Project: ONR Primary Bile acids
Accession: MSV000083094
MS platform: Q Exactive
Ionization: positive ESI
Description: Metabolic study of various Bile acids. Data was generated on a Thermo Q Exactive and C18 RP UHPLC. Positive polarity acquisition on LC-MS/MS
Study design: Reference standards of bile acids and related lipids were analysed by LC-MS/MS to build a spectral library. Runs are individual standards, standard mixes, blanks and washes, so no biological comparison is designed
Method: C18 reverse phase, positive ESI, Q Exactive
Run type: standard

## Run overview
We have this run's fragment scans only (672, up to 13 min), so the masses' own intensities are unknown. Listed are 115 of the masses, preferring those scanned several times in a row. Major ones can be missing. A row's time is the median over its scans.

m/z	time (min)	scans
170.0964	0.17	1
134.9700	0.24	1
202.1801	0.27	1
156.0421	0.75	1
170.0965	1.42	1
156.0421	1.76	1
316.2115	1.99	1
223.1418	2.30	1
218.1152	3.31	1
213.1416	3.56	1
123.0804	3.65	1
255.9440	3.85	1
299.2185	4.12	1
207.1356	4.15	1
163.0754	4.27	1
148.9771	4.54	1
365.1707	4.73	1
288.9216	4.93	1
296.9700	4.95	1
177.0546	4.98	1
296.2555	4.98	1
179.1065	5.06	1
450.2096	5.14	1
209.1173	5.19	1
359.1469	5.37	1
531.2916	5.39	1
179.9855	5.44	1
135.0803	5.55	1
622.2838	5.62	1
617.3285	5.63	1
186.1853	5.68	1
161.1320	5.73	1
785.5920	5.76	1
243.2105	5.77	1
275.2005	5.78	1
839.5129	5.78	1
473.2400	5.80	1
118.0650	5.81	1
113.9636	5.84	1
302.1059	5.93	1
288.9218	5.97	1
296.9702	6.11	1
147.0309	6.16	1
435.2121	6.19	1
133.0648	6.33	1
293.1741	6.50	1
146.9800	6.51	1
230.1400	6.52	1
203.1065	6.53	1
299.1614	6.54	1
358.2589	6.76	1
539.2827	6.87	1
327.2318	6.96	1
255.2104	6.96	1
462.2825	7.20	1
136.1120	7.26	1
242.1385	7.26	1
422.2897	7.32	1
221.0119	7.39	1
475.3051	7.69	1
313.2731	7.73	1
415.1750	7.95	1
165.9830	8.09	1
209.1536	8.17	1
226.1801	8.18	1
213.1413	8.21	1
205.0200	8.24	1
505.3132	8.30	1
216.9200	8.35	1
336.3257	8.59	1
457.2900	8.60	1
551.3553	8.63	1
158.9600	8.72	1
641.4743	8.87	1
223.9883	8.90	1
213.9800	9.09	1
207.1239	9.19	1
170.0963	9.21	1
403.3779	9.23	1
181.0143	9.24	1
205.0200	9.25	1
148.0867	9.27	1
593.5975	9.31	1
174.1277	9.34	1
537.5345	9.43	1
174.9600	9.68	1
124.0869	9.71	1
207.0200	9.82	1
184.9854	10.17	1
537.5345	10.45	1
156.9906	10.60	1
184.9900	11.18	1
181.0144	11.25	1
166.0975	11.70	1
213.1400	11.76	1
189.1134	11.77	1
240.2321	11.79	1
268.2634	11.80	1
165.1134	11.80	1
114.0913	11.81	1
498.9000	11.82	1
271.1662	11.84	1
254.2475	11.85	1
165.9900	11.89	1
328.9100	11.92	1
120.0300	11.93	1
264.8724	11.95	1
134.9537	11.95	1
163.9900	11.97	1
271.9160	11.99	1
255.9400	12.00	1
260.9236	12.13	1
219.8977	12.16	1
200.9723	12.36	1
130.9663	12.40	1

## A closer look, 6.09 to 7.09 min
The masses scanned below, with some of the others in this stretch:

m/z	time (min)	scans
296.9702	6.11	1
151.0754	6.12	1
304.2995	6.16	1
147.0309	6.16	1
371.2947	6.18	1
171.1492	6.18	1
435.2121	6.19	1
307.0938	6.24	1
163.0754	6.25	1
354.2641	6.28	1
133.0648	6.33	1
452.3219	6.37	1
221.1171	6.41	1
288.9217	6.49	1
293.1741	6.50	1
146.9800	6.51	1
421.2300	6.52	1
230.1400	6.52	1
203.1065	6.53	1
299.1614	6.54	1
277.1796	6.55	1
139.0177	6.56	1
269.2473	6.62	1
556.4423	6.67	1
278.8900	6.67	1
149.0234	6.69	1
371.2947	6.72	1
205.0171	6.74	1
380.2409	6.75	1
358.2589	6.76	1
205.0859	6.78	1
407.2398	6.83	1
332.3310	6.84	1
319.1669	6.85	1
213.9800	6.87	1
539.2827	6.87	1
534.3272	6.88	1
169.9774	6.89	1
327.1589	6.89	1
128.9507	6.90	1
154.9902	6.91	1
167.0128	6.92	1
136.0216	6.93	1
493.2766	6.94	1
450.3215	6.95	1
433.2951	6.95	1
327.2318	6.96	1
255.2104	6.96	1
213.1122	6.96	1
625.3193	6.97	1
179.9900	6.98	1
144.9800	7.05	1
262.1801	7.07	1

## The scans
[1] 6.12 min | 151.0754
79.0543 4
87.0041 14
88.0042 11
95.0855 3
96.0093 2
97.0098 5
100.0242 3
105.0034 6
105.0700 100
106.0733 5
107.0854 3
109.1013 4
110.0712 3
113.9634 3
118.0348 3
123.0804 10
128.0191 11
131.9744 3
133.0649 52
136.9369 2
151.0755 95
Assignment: Likely formula C9H10O2 ([M+H]+, ion C9H11O2+).
Annotated peaks:
79.0543 C6H7+ (C3H4O2 lost)
105.0700 C8H9+ (CH2O2 lost)
123.0804 C8H11O+ (CO lost)
133.0649 C9H9O+ (H2O lost)
151.0755 C9H11O2+ (precursor)

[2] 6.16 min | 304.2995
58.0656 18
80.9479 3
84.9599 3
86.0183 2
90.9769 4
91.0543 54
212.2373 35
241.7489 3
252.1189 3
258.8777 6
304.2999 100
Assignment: Benzododecinium, CCCCCCCCCCCC[N+](C)(C)Cc1ccccc1 or a close isomer (C21H38N, [M]+). Class: Benzene and substituted derivatives.
Annotated peaks:
58.0656 C3H8N+
91.0543 C7H7+
212.2373 C14H30N+ (C7H8 lost)
304.2999 C21H38N+ (precursor)

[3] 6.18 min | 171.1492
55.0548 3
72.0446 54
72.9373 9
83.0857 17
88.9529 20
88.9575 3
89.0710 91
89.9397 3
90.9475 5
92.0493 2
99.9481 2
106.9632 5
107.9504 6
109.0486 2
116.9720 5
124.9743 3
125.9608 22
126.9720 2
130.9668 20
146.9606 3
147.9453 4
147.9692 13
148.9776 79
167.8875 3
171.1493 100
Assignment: The ion is C9H19N2O+. This scan alone may not settle the call.
Annotated peaks:
72.0446 C3H6NO+ (C6H13N lost)
83.0857 C6H11+ (C3H8N2O lost)
89.0710 C3H9N2O+ (C6H10 lost)
171.1493 C9H19N2O+ (precursor)
Chance of each structure for C9H18N2O [M+H]+:
3-Cyclohexyl-1,1-dimethylurea, CN(C)C(=O)NC1CCCCC1 (0.31)
not listed (0.69)

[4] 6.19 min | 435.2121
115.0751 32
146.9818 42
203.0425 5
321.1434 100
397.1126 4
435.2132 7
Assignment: Likely formula C18H37O8P ([M+Na]+, ion C18H37NaO8P+).
Annotated peaks:
115.0751 C6H11O2+
146.9818 C2H5NaO4P+
321.1434 C12H27NaO6P+
435.2132 C18H37NaO8P+ (precursor)
Chance of each structure for C18H37O8P [M+Na]+:
bis(2-butoxyethyl) 2-(4-oxobutoxy)ethyl phosphate, CCCCOCCOP(=O)(OCCOCCCC)OCCOCCCC=O (0.11)
CCCCOCCOP(=O)(OCCOCCCC)OCCOC(=O)CCC (in silico) (0.08)
CCCCOCCOP(=O)(OCCOCCCC)OCCOC(=O)C(C)C (in silico) (0.03)
not listed (0.78)

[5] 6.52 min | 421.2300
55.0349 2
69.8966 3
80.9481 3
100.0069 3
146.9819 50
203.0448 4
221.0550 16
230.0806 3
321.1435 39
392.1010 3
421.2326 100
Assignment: Likely formula C18H39O7P ([M+Na]+, ion C18H39NaO7P+). Class: Organic phosphoric acids and derivatives.
Annotated peaks:
146.9819 C2H5NaO4P+
203.0448 C6H13NaO4P+
221.0550 C6H15NaO5P+
321.1435 C12H27NaO6P+
421.2326 C18H39NaO7P+ (precursor)
Chance of each structure for C18H39O7P [M+Na]+:
Tri(butoxyethyl)phosphate, CCCCOCCOP(=O)(OCCOCCCC)OCCOCCCC (0.17)
not listed (0.83)

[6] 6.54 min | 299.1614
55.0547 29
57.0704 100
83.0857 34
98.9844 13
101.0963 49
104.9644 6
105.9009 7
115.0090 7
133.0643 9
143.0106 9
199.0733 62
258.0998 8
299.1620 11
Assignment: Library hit: Bis(2-butoxyethyl) hydrogen phosphate; C12H27O6P; [M+H]+; CCCCOCCOP(=O)(O)OCCOCCCC.
Annotated peaks:
55.0547 C4H7+
57.0704 C4H9+ (*CCCC)
83.0857 C6H11+
98.9844 H4O4P+
101.0963 C6H13O+ (*CCOCCCC)
143.0106 C2H8O5P+
199.0733 C6H16O5P+ (*OP(=O)(O)OCCOCCCC)
299.1620 C12H28O6P+ (precursor)

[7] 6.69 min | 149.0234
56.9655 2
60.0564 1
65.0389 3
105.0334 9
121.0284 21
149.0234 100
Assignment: The ion is C8H5O3+.
Annotated peaks:
65.0389 C5H5+ (C3O3 lost)
105.0334 C7H5O+ (CO2 lost)
121.0284 C7H5O2+ (CO lost)
149.0234 C8H5O3+ (precursor)

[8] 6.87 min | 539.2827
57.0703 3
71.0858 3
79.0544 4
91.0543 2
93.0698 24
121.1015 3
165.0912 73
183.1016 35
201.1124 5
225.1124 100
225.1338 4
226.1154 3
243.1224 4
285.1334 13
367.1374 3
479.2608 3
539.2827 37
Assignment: Likely formula C26H44O10 ([M+Na]+, ion C26H44NaO10+).
Annotated peaks:
93.0698 C7H9+
165.0912 C10H13O2+
183.1016 C10H15O3+
201.1124 C10H17O4+
225.1124 C12H17O4+
225.1338 C9H21O6+
243.1224 C12H19O5+
285.1334 C14H21O6+
539.2827 C26H44NaO10+ (precursor)

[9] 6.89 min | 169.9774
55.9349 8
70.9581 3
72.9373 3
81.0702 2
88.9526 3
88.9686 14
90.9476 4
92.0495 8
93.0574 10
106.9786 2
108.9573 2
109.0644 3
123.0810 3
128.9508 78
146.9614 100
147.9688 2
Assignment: Reads as inorganic or metal-containing ion.

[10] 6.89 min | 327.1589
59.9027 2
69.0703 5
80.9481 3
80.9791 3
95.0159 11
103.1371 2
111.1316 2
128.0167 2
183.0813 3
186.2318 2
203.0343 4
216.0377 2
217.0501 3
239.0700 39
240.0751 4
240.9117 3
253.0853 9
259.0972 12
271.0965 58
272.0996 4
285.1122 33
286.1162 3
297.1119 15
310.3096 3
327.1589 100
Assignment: Likely formula C20H22O4 ([M+H]+, ion C20H23O4+). Class: Coumarins and derivatives.
Annotated peaks:
69.0703 C5H9+
183.0813 C13H11O+
203.0343 C11H7O4+
217.0501 C12H9O4+
239.0700 C15H11O3+ (C5H12O lost)
253.0853 C16H13O3+ (C4H10O lost)
259.0972 C15H15O4+ (C5H8 lost)
271.0965 C16H15O4+ (C4H8 lost)
285.1122 C17H17O4+ (C3H6 lost)
297.1119 C18H17O4+ (C2H6 lost)
327.1589 C20H23O4+ (precursor)
Chance of each structure for C20H22O4 [M+H]+:
Dentatin, C=CC(C)(C)c1c2c(c(OC)c3ccc(=O)oc13)C=CC(C)(C)O2 (0.40)
C=CC(C)(C)c1c(OC)c2c(c3ccc(=O)oc13)OC(C)(C)C=C2 (0.24)
not listed (0.36)

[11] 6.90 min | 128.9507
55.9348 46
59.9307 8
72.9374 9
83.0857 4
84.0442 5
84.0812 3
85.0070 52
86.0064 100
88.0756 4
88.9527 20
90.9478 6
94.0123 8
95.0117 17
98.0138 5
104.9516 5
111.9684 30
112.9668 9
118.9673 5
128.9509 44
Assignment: Reads as inorganic or metal-containing ion. This scan alone may not settle the call.

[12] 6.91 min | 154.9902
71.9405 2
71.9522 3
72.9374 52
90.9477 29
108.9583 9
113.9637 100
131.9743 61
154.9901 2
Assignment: Reads as inorganic or metal-containing ion.

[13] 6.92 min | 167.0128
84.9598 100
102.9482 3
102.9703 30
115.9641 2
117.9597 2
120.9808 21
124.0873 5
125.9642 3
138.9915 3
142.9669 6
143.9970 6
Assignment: Reads as inorganic or metal-containing ion.

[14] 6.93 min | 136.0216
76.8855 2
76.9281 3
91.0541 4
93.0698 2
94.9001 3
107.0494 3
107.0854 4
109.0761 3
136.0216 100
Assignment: Reads as inorganic or metal-containing ion. This scan alone may not settle the call.

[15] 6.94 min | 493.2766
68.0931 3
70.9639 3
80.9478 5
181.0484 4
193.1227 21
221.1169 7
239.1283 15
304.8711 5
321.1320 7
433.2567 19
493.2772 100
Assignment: Likely formula C25H42O8 ([M+Na]+, ion C25H42NaO8+).
Annotated peaks:
193.1227 C12H17O2+
221.1169 C13H17O3+
239.1283 C13H19O4+
321.1320 C15H22NaO6+
433.2567 C23H38NaO6+ (C2H4O2 lost)
493.2772 C25H42NaO8+ (precursor)

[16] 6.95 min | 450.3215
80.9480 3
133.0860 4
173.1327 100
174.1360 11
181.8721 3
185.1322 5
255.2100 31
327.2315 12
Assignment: Likely CC(C)c1ccc2c(c1)CCC1C(C)(C(=O)OCCOCCOCCO)CCCC21C (C26H40O5, [M+NH4]+). Class: Prenol lipids.
Annotated peaks:
173.1327 C13H17+
185.1322 C14H17+
255.2100 C19H27+ (*C1(C)CCCC2(C)c3ccc(C(C)C)cc3CCC12)
Chance of each structure for C26H40O5 [M+NH4]+:
CC(C)c1ccc2c(c1)CCC1C(C)(C(=O)OCCOCCOCCO)CCCC21C (0.74)
not listed (0.26)

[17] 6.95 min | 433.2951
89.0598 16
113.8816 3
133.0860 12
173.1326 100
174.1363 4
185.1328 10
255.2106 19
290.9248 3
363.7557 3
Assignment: Appears at about the same time as scan 16, and the two masses fit one molecule, C26H40O5, as [M+NH4]+ there and [M+H]+ here. Tentatively CC(C)c1ccc2c(c1)CCC1C(C)(C(=O)OCCOCCOCCO)CCCC21C (C26H40O5, [M+H]+). Class: Prenol lipids.
Annotated peaks:
173.1326 C13H17+
185.1328 C14H17+
255.2106 C19H27+
Chance of each structure for C26H40O5 [M+H]+:
CC(C)c1ccc2c(c1)CCC1C(C)(C(=O)OCCOCCOCCO)CCCC21C (0.67)
not listed (0.33)

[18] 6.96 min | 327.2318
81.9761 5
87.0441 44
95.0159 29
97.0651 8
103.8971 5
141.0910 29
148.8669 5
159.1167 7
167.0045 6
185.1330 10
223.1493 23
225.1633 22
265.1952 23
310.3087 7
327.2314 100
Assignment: Tentative composition C22H31O2+.
Annotated peaks:
87.0441 C4H7O2+
97.0651 C6H9O+
141.0910 C8H13O2+
159.1167 C12H15+
185.1330 C14H17+
225.1633 C17H21+
265.1952 C20H25+ (C2H6O2 lost)
327.2314 C22H31O2+ (precursor)

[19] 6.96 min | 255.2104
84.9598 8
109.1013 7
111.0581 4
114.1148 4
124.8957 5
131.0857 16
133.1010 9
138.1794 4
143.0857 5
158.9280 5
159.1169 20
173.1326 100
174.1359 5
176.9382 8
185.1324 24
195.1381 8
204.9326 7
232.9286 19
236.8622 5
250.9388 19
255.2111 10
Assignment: The ion is C19H27+. This scan alone may not settle the call.
Annotated peaks:
109.1013 C8H13+
131.0857 C10H11+
133.1010 C10H13+
143.0857 C11H11+
159.1169 C12H15+ (C7H12 lost)
173.1326 C13H17+ (C6H10 lost)
185.1324 C14H17+ (C5H10 lost)
255.2111 C19H27+ (precursor)
Chance of each structure:
18-Norabieta-8,11,13-trien-4-ol, CC(C)c1ccc2c(c1)CCC1C(C)(O)CCCC21C as [M+H-H2O]+ (0.34)
C=C1CCCC2(C)c3ccc(C(C)C)cc3CCC12 as [M+H]+ (0.15)
CC1=CCC2(C)c3ccc(C(C)C)cc3CCC2C1 as [M+H]+ (0.03)
not listed (0.48)

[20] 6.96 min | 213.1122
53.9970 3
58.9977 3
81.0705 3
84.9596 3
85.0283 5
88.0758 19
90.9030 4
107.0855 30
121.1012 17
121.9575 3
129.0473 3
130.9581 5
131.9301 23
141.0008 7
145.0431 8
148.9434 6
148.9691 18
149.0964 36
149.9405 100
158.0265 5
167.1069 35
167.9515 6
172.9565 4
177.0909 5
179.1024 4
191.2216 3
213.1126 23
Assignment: Tentative composition C11H17O4+. The call may need more than this one scan.

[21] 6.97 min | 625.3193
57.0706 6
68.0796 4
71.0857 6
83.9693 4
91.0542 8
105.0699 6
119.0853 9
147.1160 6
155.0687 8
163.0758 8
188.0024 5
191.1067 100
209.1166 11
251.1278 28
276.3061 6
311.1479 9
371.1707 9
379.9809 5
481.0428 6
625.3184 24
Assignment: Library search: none. Formula candidates: C32H49O12+, score 0.10. By mass alone: 119.0853 C9H11+, 105.0699 C8H9+, 91.0542 C7H7+, 71.0857 C5H11+.

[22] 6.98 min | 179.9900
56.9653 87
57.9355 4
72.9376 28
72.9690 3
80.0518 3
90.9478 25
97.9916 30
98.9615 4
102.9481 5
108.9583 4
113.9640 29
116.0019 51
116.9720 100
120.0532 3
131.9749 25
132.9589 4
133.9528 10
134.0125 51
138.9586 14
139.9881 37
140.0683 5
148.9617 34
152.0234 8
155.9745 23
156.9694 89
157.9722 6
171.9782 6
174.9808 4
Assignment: Reads as inorganic or metal-containing ion.

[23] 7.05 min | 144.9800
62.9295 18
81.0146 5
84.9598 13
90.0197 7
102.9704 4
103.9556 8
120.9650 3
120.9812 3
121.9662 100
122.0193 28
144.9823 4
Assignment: Reads as inorganic or metal-containing ion.

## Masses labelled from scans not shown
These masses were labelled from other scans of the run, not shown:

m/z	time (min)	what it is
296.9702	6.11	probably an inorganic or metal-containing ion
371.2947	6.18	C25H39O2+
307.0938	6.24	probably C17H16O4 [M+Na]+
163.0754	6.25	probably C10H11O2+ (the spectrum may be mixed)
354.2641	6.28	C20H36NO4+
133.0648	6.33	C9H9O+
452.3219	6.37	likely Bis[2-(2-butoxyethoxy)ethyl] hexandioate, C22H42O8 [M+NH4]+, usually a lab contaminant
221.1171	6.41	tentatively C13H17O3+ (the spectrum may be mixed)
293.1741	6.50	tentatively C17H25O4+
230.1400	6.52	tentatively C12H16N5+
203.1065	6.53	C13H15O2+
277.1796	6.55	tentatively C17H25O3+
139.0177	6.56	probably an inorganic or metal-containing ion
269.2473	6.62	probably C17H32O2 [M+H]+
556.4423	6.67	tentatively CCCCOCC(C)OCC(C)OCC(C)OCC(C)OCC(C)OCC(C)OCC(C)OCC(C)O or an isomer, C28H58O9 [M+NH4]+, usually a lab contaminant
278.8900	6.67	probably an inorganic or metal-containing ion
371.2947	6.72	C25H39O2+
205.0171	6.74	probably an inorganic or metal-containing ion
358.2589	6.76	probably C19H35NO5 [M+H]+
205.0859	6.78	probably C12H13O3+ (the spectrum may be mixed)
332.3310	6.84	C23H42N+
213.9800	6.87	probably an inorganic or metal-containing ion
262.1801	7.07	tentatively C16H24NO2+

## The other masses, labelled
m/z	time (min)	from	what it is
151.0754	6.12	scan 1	probably C9H10O2 [M+H]+
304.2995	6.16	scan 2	Benzododecinium or an isomer, C21H38N [M]+, usually a lab contaminant
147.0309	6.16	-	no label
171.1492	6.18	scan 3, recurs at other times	probably C9H19N2O+ (perhaps background, or a peak's tail)
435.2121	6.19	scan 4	probably C18H37O8P [M+Na]+
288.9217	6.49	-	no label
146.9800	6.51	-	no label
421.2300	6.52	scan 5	probably C18H39O7P [M+Na]+
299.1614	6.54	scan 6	putatively Bis(2-butoxyethyl) hydrogen phosphate, C12H27O6P [M+H]+, usually a lab contaminant
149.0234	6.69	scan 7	C8H5O3+
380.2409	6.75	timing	probably [M+Na]+ of the molecule that gives 358.2589 (C19H35NO5)
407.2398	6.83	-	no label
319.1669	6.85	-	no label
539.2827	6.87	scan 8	probably C26H44O10 [M+Na]+
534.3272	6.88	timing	probably [M+NH4]+ of the molecule that gives 539.2827 (C26H44O10)
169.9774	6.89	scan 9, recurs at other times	probably an inorganic or metal-containing ion (perhaps background, or a peak's tail)
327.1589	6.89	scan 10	probably C20H22O4 [M+H]+
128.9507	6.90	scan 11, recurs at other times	probably an inorganic or metal-containing ion (perhaps background, or a peak's tail)
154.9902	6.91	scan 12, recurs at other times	probably an inorganic or metal-containing ion (perhaps background, or a peak's tail)
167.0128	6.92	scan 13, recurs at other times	probably an inorganic or metal-containing ion (perhaps background, or a peak's tail)
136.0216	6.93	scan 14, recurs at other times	probably an inorganic or metal-containing ion (perhaps background, or a peak's tail)
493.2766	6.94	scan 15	probably C25H42O8 [M+Na]+
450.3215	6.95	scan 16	likely CC(C)c1ccc2c(c1)CCC1C(C)(C(=O)OCCOCCOCCO)CCCC21C, C26H40O5 [M+NH4]+, usually a lab contaminant
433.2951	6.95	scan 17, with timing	probably [M+H]+ of the molecule that gives 450.3215 (C26H40O5), usually a lab contaminant
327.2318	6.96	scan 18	tentatively C22H31O2+
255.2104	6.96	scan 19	probably C19H27+
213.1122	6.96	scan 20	tentatively C11H17O4+
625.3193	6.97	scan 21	no label
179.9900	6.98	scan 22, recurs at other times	probably an inorganic or metal-containing ion (perhaps background, or a peak's tail)
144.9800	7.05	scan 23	probably an inorganic or metal-containing ion

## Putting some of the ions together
- At 6.76 min, 2 masses probably come from one molecule, C19H35NO5: 358.2589 [M+H]+ and 380.2409 [M+Na]+.
- At 6.87 min, 2 masses probably come from one molecule, C26H44O10: 539.2827 [M+Na]+ and 534.3272 [M+NH4]+.
- At 6.95 min, 2 masses probably come from one molecule, likely CC(C)c1ccc2c(c1)CCC1C(C)(C(=O)OCCOCCOCCO)CCCC21C (C26H40O5), usually a lab contaminant: 450.3215 [M+NH4]+ and 433.2951 [M+H]+.